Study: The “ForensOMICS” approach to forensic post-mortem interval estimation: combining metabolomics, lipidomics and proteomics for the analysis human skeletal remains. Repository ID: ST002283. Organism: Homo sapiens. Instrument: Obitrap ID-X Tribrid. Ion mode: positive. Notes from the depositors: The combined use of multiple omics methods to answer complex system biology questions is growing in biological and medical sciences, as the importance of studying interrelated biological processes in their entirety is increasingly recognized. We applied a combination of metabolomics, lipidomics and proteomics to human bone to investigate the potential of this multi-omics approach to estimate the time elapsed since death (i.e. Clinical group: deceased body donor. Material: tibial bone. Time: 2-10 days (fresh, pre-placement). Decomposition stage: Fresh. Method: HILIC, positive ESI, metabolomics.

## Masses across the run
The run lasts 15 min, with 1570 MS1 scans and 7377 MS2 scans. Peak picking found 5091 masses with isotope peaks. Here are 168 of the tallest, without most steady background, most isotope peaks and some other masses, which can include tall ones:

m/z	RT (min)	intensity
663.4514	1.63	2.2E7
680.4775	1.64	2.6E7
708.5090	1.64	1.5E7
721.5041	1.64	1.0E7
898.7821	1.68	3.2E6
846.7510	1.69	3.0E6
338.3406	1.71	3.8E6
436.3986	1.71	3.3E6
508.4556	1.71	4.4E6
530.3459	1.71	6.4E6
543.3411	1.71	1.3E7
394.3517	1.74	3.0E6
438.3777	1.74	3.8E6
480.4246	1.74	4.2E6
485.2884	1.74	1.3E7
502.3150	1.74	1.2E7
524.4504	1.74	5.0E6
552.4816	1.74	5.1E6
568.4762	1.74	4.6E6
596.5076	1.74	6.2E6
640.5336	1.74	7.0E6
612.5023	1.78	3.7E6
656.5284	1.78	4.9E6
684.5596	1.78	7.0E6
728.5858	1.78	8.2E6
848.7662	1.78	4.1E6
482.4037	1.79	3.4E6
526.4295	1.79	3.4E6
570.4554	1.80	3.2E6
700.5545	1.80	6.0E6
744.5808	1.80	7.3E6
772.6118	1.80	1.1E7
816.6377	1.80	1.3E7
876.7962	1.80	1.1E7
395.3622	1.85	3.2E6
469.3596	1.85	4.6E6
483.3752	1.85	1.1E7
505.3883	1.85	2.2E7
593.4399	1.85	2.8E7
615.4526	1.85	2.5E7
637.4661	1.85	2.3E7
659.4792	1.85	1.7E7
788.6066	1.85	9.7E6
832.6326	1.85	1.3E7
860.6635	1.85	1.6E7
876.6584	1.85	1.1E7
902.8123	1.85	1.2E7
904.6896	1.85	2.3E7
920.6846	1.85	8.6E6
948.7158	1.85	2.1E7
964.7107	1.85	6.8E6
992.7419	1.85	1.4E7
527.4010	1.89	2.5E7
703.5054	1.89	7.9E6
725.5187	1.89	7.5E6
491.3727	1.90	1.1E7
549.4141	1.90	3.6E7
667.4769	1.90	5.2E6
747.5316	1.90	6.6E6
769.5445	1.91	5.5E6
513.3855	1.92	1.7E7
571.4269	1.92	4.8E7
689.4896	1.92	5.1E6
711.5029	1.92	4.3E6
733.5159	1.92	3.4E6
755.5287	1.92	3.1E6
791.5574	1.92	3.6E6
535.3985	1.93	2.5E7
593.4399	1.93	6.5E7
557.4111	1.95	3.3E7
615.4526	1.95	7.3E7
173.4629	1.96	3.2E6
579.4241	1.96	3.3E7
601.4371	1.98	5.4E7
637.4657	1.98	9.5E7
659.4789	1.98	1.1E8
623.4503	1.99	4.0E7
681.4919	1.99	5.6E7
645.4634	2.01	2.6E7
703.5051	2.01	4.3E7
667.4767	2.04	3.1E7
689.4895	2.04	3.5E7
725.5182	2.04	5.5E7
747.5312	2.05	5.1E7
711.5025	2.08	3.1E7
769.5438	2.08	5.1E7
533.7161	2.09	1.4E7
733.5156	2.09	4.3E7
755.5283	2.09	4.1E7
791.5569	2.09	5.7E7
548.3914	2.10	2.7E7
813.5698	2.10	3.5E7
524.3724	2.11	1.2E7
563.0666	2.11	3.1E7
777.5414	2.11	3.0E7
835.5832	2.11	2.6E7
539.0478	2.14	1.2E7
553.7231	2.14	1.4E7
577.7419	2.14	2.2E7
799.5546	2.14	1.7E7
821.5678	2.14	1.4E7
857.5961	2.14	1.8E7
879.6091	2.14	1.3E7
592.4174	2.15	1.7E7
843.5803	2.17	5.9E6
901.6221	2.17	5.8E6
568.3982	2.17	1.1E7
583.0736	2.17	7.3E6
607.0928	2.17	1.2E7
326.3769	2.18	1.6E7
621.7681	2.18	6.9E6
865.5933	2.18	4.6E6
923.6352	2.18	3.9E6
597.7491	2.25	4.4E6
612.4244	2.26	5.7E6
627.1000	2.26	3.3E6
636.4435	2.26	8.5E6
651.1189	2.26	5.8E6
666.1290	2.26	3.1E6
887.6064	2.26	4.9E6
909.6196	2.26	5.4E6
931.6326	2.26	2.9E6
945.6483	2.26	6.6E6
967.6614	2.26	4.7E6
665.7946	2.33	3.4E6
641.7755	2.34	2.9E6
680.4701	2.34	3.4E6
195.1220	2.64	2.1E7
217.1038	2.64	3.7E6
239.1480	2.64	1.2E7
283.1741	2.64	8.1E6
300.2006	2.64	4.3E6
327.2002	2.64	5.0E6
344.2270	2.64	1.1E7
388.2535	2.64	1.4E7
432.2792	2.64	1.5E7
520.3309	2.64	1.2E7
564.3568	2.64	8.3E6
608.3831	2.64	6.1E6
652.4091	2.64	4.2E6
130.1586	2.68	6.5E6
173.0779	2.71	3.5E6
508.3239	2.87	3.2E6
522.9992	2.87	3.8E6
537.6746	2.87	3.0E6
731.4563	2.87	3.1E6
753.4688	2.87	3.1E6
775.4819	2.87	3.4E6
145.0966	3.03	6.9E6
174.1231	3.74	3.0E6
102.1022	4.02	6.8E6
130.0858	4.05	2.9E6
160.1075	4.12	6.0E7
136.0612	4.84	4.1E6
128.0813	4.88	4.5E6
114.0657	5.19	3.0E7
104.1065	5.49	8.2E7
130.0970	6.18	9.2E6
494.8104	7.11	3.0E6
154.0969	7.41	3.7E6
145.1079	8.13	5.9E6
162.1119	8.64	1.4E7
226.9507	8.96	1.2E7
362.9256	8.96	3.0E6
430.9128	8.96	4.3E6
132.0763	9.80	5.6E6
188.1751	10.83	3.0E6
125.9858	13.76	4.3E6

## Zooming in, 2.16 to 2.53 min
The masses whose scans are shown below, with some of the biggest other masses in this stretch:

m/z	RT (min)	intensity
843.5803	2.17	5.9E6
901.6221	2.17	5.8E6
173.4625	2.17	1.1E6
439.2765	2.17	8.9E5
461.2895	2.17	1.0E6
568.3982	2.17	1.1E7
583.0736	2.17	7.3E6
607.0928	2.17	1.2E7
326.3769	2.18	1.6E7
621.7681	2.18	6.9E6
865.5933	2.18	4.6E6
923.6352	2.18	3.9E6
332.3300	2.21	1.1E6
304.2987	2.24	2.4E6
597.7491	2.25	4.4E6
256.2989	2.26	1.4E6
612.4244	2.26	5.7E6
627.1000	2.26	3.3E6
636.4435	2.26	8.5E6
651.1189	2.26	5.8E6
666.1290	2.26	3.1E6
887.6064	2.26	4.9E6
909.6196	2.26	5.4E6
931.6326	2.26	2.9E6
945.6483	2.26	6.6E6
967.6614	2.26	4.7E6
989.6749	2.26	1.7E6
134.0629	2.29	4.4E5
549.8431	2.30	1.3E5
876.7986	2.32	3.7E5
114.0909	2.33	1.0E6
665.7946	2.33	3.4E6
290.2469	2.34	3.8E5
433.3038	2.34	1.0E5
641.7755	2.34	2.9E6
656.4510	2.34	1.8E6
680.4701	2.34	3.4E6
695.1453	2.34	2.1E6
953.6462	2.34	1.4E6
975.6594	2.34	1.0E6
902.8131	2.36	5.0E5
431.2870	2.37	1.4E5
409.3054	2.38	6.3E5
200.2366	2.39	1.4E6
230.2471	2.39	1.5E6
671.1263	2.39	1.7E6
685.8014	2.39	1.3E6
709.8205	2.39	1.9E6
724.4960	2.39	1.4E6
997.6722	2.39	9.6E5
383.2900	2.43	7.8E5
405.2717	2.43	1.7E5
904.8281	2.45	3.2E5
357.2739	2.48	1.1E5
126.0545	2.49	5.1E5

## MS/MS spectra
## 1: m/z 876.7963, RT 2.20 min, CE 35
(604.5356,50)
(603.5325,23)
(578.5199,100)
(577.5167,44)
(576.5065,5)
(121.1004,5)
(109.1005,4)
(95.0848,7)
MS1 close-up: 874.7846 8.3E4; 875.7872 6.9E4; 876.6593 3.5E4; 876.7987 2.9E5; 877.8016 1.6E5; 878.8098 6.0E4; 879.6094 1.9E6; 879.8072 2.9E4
triacylglycerol; TG 52:2; C55H102O6; [M+NH4]+.
Annotated peaks:
  95.0848 C7H11+
  109.1005 C8H13+
  121.1004 C9H13+
  577.5167 C37H69O4+
  603.5325 C39H71O4+

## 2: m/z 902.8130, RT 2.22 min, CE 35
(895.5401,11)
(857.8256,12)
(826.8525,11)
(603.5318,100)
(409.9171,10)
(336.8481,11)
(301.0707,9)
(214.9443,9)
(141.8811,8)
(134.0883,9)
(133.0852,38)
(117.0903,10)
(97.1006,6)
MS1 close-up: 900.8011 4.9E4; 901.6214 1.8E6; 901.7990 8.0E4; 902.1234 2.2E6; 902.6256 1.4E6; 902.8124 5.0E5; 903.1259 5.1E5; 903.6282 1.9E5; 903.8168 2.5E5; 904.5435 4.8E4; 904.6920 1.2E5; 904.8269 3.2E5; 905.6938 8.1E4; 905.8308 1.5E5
Best ion formula, uncertain: C57H108NO6+.
Annotated peaks:
  97.1006 C7H13+
  117.0903 C6H13O2+
  603.5318 C39H71O4+

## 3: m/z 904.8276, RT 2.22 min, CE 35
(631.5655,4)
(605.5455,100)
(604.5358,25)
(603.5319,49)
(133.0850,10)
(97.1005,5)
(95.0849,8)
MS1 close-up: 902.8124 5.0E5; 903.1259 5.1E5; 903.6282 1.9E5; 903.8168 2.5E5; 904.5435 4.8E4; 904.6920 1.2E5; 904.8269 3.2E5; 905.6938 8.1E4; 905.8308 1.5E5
Lipid: TG 54:2 (C57H106O6, [M+NH4]+). Sum composition; the individual chains are not resolved.
Annotated peaks:
  95.0849 C7H11+
  97.1005 C7H13+
  603.5319 C39H71O4+
  605.5455 C39H73O4+

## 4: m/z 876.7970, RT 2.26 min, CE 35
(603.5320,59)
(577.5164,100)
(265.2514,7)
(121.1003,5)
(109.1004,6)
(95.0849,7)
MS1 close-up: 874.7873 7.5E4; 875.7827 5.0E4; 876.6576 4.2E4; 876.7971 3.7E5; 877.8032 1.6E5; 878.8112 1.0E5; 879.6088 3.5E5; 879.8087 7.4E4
triacylglycerol; TG 52:2; C55H102O6; [M+NH4]+. Sum composition; the individual chains are not resolved.
Annotated peaks:
  95.0849 C7H11+
  109.1004 C8H13+
  121.1003 C9H13+
  265.2514 C18H33O+
  577.5164 C37H69O4+
  603.5320 C39H71O4+

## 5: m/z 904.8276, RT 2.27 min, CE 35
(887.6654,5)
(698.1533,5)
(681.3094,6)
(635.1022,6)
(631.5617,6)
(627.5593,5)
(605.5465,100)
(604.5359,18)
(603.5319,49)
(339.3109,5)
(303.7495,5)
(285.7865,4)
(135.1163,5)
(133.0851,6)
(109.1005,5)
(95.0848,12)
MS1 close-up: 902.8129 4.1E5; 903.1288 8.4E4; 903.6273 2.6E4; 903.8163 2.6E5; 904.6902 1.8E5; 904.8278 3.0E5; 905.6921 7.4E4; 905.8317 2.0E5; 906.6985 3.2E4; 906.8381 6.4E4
Lipid: TG 54:2 (C57H106O6, [M+NH4]+).
Annotated peaks:
  95.0848 C7H11+
  109.1005 C8H13+
  135.1163 C10H15+
  603.5319 C39H71O4+
  605.5465 C39H73O4+
  631.5617 C41H75O4+

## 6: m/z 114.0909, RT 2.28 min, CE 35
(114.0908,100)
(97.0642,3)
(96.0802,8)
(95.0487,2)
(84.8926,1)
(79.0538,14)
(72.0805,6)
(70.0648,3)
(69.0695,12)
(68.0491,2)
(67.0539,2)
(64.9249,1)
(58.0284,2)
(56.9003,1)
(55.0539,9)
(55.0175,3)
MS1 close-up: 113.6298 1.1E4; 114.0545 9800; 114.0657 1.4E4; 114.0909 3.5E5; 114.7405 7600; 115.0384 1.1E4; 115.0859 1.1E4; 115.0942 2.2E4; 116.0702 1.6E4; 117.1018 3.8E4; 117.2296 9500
The ion is C6H12NO+.
Annotated peaks:
  55.0175 C3H3O+ (C3H9N lost)
  55.0539 C4H7+ (C2H5NO lost)
  58.0284 C2H4NO+ (C4H8 lost)
  67.0539 C5H7+ (CH5NO lost)
  68.0491 C4H6N+ (C2H6O lost)
  69.0695 C5H9+ (CH3NO lost)
  70.0648 C4H8N+ (C2H4O lost)
  72.0805 C4H10N+ (C2H2O lost)
  79.0538 C6H7+ (H2O + NH3 lost)
  96.0802 C6H10N+ (H2O lost)
  97.0642 C6H9O+ (NH3 lost)
  114.0908 C6H12NO+ (precursor)

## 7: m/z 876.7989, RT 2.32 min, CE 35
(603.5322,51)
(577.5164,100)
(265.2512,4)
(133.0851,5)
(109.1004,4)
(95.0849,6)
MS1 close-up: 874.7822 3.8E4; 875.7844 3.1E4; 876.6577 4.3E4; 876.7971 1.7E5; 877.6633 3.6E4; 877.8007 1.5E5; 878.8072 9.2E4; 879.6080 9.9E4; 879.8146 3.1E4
triacylglycerol; TG 52:2; C55H102O6; [M+NH4]+.
Annotated peaks:
  95.0849 C7H11+
  109.1004 C8H13+
  265.2512 C18H33O+
  577.5164 C37H69O4+
  603.5322 C39H71O4+

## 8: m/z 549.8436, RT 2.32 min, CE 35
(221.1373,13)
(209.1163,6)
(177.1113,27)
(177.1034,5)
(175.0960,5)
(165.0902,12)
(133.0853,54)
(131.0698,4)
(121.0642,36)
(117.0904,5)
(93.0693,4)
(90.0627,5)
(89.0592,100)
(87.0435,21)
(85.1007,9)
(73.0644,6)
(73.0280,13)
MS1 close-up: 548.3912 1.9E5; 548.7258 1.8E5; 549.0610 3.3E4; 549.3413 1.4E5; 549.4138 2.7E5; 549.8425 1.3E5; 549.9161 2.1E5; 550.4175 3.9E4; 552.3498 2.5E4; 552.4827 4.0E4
Formula: undetermined. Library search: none. The spectrum may be mixed.

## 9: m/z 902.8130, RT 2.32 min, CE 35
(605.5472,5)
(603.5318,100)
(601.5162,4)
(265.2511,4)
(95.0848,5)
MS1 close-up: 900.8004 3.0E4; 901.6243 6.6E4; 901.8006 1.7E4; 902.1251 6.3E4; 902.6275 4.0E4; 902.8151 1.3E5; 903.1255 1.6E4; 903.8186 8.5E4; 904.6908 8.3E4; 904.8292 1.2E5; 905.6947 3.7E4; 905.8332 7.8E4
triacylglycerol; TG 54:3; C57H104O6; [M+NH4]+.
Annotated peaks:
  95.0848 C7H11+
  265.2511 C18H33O+
  601.5162 C39H69O4+
  603.5318 C39H71O4+
  605.5472 C39H73O4+

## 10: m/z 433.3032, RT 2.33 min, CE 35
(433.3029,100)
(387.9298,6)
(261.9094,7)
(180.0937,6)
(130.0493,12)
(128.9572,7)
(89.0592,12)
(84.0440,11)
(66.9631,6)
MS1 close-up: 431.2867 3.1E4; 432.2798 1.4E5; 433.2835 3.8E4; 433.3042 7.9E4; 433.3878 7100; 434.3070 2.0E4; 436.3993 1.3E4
Likely formula C25H40N2O4 ([M+H]+, ion C25H41N2O4+). A better scan would help confirm this.
Annotated peaks:
  84.0440 C4H6NO+
  130.0493 C5H8NO3+
  433.3029 C25H41N2O4+ (precursor)

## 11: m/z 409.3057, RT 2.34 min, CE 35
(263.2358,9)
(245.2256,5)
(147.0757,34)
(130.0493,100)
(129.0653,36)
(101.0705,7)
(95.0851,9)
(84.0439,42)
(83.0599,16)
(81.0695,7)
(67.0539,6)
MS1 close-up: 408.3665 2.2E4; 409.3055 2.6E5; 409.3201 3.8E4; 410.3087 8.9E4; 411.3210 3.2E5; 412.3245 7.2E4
Tentatively the lipid FA 18:2 amide of glutamine (C23H40N2O4, [M+H]+).
Annotated peaks:
  67.0539 C5H7+
  81.0695 C6H9+
  83.0599 C4H7N2+
  84.0439 C4H6NO+
  95.0851 C7H11+
  101.0705 C4H9N2O+
  129.0653 C5H9N2O2+
  130.0493 C5H8NO3+
  147.0757 C5H11N2O3+
  245.2256 C18H29+ (C5H12N2O4 lost)
  263.2358 C18H31O+ (C5H10N2O3 lost)

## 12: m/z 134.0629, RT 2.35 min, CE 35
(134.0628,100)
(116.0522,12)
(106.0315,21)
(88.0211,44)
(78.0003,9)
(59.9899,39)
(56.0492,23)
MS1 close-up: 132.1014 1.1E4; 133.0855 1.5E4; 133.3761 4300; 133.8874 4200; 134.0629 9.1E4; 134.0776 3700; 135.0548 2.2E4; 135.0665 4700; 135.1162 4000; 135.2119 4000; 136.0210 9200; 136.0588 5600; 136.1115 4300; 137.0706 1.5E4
Likely formula C5H11NOS ([M+H]+, ion C5H12NOS+).
Annotated peaks:
  56.0492 C3H6N+ (C2H6OS lost)
  59.9899 CH2NS+ (C4H10O lost)
  78.0003 CH4NOS+ (C4H8 lost)
  88.0211 C3H6NS+ (C2H6O lost)
  106.0315 C3H8NOS+ (C2H4 lost)
  116.0522 C5H10NS+ (H2O lost)
  134.0628 C5H12NOS+ (precursor)

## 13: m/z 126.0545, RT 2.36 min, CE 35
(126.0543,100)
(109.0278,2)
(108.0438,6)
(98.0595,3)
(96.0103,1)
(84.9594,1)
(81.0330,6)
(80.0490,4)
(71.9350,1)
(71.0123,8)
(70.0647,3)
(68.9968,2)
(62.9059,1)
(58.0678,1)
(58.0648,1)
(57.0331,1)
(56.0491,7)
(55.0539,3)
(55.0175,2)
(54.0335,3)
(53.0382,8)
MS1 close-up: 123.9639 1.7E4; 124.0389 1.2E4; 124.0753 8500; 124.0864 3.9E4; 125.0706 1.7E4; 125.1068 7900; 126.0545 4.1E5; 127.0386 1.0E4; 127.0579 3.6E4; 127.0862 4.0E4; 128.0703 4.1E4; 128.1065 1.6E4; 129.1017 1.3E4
Likely formula C6H7NO2 ([M+H]+, ion C6H8NO2+).
Candidates for C6H7NO2 [M+H]+, with the chance of each:
  2-methyl-4H-1,4-oxazepin-5-one, CC1=CNC(=O)C=CO1: 6%
  Cc1occc(=O)c1N (in silico): 4%
  Cc1c(N)occc1=O (in silico): 3%
  something else: 87%
Annotated peaks:
  53.0382 C4H5+ (C2H3NO2 lost)
  54.0335 C3H4N+ (C3H4O2 lost)
  55.0175 C3H3O+ (C3H5NO lost)
  55.0539 C4H7+ (C2HNO2 lost)
  56.0491 C3H6N+ (C3H2O2 lost)
  57.0331 C3H5O+ (C3H3NO lost)
  68.9968 C3HO2+ (C3H7N lost)
  70.0647 C4H8N+ (C2O2 lost)
  71.0123 C3H3O2+ (C3H5N lost)
  80.0490 C5H6N+ (CH2O2 lost)
  81.0330 C5H5O+ (CH3NO lost)
  98.0595 C5H8NO+ (CO lost)
  108.0438 C6H6NO+ (H2O lost)
  109.0278 C6H5O2+ (NH3 lost)
  126.0543 C6H8NO2+ (precursor)

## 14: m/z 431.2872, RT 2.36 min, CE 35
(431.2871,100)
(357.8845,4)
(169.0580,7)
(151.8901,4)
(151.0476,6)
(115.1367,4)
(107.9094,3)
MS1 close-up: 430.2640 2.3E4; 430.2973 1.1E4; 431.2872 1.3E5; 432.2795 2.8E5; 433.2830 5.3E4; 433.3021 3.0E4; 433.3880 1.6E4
Comes out with scan 11, and the two masses fit one molecule, C23H40N2O4, as [M+H]+ there and [M+Na]+ here. That would make the ion C23H40N2NaO4+.

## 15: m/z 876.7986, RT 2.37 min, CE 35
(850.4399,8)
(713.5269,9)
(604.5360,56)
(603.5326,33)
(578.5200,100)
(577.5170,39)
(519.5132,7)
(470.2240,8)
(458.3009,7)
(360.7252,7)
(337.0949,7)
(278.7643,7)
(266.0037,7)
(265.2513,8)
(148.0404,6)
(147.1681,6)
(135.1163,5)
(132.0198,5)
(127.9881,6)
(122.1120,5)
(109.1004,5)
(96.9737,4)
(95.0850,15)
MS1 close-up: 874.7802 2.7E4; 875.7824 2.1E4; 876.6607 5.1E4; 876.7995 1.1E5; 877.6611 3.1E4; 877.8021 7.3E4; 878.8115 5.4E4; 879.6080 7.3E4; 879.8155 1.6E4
Level 3: TG 52:2 | C55H102O6 | [M+NH4]+.
Annotated peaks:
  95.0850 C7H11+
  109.1004 C8H13+
  135.1163 C10H15+
  265.2513 C18H33O+
  577.5170 C37H69O4+
  603.5326 C39H71O4+

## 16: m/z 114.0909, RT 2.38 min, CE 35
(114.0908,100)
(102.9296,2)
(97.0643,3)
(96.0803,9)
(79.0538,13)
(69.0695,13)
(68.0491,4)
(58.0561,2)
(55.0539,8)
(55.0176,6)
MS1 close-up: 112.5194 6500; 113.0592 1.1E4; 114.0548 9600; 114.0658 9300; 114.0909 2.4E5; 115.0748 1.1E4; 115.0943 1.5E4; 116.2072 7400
The ion is C6H12NO+.
Annotated peaks:
  55.0176 C3H3O+ (C3H9N lost)
  55.0539 C4H7+ (C2H5NO lost)
  68.0491 C4H6N+ (C2H6O lost)
  69.0695 C5H9+ (CH3NO lost)
  79.0538 C6H7+ (H2O + NH3 lost)
  96.0803 C6H10N+ (H2O lost)
  97.0643 C6H9O+ (NH3 lost)
  114.0908 C6H12NO+ (precursor)

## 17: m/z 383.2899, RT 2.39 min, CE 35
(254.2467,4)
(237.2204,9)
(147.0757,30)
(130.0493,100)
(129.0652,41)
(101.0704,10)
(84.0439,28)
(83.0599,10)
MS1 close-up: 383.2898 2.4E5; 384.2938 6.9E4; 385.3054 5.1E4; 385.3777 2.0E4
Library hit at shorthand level: FA 16:1 amide of glutamine | C21H38N2O4 | [M+H]+. Belongs to N-acyl amide.
Annotated peaks:
  83.0599 C4H7N2+
  84.0439 C4H6NO+
  101.0704 C4H9N2O+
  129.0652 C5H9N2O2+
  130.0493 C5H8NO3+
  147.0757 C5H11N2O3+
  237.2204 C16H29O+ (C5H10N2O3 lost)
  254.2467 C16H32NO+ (C5H7NO3 lost)

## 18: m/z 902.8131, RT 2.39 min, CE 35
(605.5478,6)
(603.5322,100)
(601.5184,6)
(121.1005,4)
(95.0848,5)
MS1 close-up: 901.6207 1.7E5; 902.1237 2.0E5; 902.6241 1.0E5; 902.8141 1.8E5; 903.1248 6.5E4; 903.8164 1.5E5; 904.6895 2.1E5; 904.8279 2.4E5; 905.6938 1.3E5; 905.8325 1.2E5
triacylglycerol; TG 54:3; C57H104O6; [M+NH4]+.
Annotated peaks:
  95.0848 C7H11+
  121.1005 C9H13+
  603.5322 C39H71O4+
  605.5478 C39H73O4+

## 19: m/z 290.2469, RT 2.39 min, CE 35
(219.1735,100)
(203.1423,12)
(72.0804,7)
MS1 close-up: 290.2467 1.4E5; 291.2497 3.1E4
The ion is C19H32NO+. Class: Benzene and substituted derivatives.
Annotated peaks:
  72.0804 C4H10N+
  203.1423 C14H19O+ (C5H13N lost)
  219.1735 C15H23O+ (C4H9N lost)

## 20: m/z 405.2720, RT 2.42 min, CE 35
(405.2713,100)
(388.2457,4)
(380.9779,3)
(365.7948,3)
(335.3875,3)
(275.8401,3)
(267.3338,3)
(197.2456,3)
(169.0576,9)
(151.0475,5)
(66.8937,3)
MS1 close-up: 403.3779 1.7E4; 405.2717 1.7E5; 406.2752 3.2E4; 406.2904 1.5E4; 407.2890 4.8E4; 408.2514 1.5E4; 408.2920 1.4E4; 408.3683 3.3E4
Comes out with scan 17, and together they fit one molecule, C21H38N2O4, as [M+H]+ there and [M+Na]+ here. So this ion is probably C21H38N2NaO4+.

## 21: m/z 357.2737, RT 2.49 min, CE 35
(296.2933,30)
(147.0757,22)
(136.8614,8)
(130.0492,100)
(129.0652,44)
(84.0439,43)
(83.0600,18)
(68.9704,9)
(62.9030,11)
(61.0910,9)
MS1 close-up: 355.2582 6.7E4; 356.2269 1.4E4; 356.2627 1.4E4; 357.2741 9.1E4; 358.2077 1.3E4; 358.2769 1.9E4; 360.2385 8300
[M+H]+ of C19H36N2O4; a weak lead is Gln-C14:0, CCCCCCCCCCCCCC(=O)NC(CCC(N)=O)C(=O)O or something close to it. Class: Carboxylic acids and derivatives.
Annotated peaks:
  83.0600 C4H7N2+
  84.0439 C4H6NO+
  129.0652 C5H9N2O2+
  130.0492 C5H8NO3+
  147.0757 C5H11N2O3+

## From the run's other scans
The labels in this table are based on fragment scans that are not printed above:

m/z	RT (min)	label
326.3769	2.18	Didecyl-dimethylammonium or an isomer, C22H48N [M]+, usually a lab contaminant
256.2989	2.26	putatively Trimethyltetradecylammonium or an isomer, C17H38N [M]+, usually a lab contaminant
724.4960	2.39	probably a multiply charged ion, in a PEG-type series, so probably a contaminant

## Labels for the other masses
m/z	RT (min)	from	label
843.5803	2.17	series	probably a PEG-type polymer or detergent, one of a series with steps of C2H4O
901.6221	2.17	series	probably a PEG-type polymer or detergent, one of a series with steps of C2H4O
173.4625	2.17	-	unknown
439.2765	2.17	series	probably a PEG-type polymer or detergent, one of a series with steps of C2H4O
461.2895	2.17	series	probably a PEG-type polymer or detergent, one of a series with steps of C2H4O
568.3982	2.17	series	probably a PEG-type polymer or detergent, one of a series with steps of C2H4O
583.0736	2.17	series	probably a PEG-type polymer or detergent, one of a series with steps of C2H4O
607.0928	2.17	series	probably a PEG-type polymer or detergent, one of a series with steps of C2H4O
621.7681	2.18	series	probably a PEG-type polymer or detergent, one of a series with steps of C2H4O
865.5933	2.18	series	probably a PEG-type polymer or detergent, one of a series with steps of C2H4O
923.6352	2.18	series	probably a PEG-type polymer or detergent, one of a series with steps of C2H4O
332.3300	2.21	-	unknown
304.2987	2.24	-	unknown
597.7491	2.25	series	probably a PEG-type polymer or detergent, one of a series with steps of C2H4O
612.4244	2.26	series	probably a PEG-type polymer or detergent, one of a series with steps of C2H4O
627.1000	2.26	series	probably a PEG-type polymer or detergent, one of a series with steps of C2H4O
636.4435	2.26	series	probably a PEG-type polymer or detergent, one of a series with steps of C2H4O
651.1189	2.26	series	probably a PEG-type polymer or detergent, one of a series with steps of C2H4O
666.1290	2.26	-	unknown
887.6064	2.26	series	probably a PEG-type polymer or detergent, one of a series with steps of C2H4O
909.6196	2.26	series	probably a PEG-type polymer or detergent, one of a series with steps of C2H4O
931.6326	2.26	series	probably a PEG-type polymer or detergent, one of a series with steps of C2H4O
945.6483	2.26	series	probably a PEG-type polymer or detergent, one of a series with steps of C2H4O
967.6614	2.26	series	probably a PEG-type polymer or detergent, one of a series with steps of C2H4O
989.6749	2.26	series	probably a PEG-type polymer or detergent, one of a series with steps of C2H4O
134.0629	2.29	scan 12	probably C5H11NOS [M+H]+
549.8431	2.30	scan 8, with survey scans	probably an isotope peak of 549.3413
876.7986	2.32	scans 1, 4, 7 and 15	TG 52:2, C55H102O6 [M+NH4]+
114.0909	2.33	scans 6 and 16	C6H12NO+
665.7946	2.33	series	probably a PEG-type polymer or detergent, one of a series with steps of C2H4O
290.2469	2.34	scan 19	C19H32NO+
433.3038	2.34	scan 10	probably C25H40N2O4 [M+H]+
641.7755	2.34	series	probably a PEG-type polymer or detergent, one of a series with steps of C2H4O
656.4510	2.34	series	probably a PEG-type polymer or detergent, one of a series with steps of C2H4O
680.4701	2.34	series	probably a PEG-type polymer or detergent, one of a series with steps of C2H4O
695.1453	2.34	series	probably a PEG-type polymer or detergent, one of a series with steps of C2H4O
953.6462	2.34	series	probably a PEG-type polymer or detergent, one of a series with steps of C2H4O
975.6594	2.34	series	probably a PEG-type polymer or detergent, one of a series with steps of C2H4O
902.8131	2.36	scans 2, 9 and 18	TG 54:3, C57H104O6 [M+NH4]+
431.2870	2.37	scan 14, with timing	probably [M+Na]+ of the molecule that gives 409.3054 (tentatively FA 18:2 amide of glutamine)
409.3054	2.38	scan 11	tentatively FA 18:2 amide of glutamine, C23H40N2O4 [M+H]+
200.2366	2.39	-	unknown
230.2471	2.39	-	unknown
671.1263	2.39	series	probably a PEG-type polymer or detergent, one of a series with steps of C2H4O
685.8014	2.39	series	probably a PEG-type polymer or detergent, one of a series with steps of C2H4O
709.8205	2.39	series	probably a PEG-type polymer or detergent, one of a series with steps of C2H4O
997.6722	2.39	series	probably a PEG-type polymer or detergent, one of a series with steps of C2H4O
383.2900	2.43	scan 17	putatively FA 16:1 amide of glutamine, C21H38N2O4 [M+H]+
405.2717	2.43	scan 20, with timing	probably [M+Na]+ of the molecule that gives 383.2900 (putatively FA 16:1 amide of glutamine)
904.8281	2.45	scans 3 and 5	TG 54:2, C57H106O6 [M+NH4]+
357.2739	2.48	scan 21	tentatively Gln-C14:0 or an isomer, C19H36N2O4 [M+H]+
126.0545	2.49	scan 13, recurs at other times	probably C6H7NO2 [M+H]+ (perhaps background, or a peak's tail)

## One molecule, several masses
- At 2.38 min, 2 masses probably come from one molecule, tentatively FA 18:2 amide of glutamine (C23H40N2O4): 409.3054 [M+H]+ and 431.2870 [M+Na]+.
- At 2.43 min, 2 masses probably come from one molecule, putatively FA 16:1 amide of glutamine (C21H38N2O4): 383.2900 [M+H]+ and 405.2717 [M+Na]+.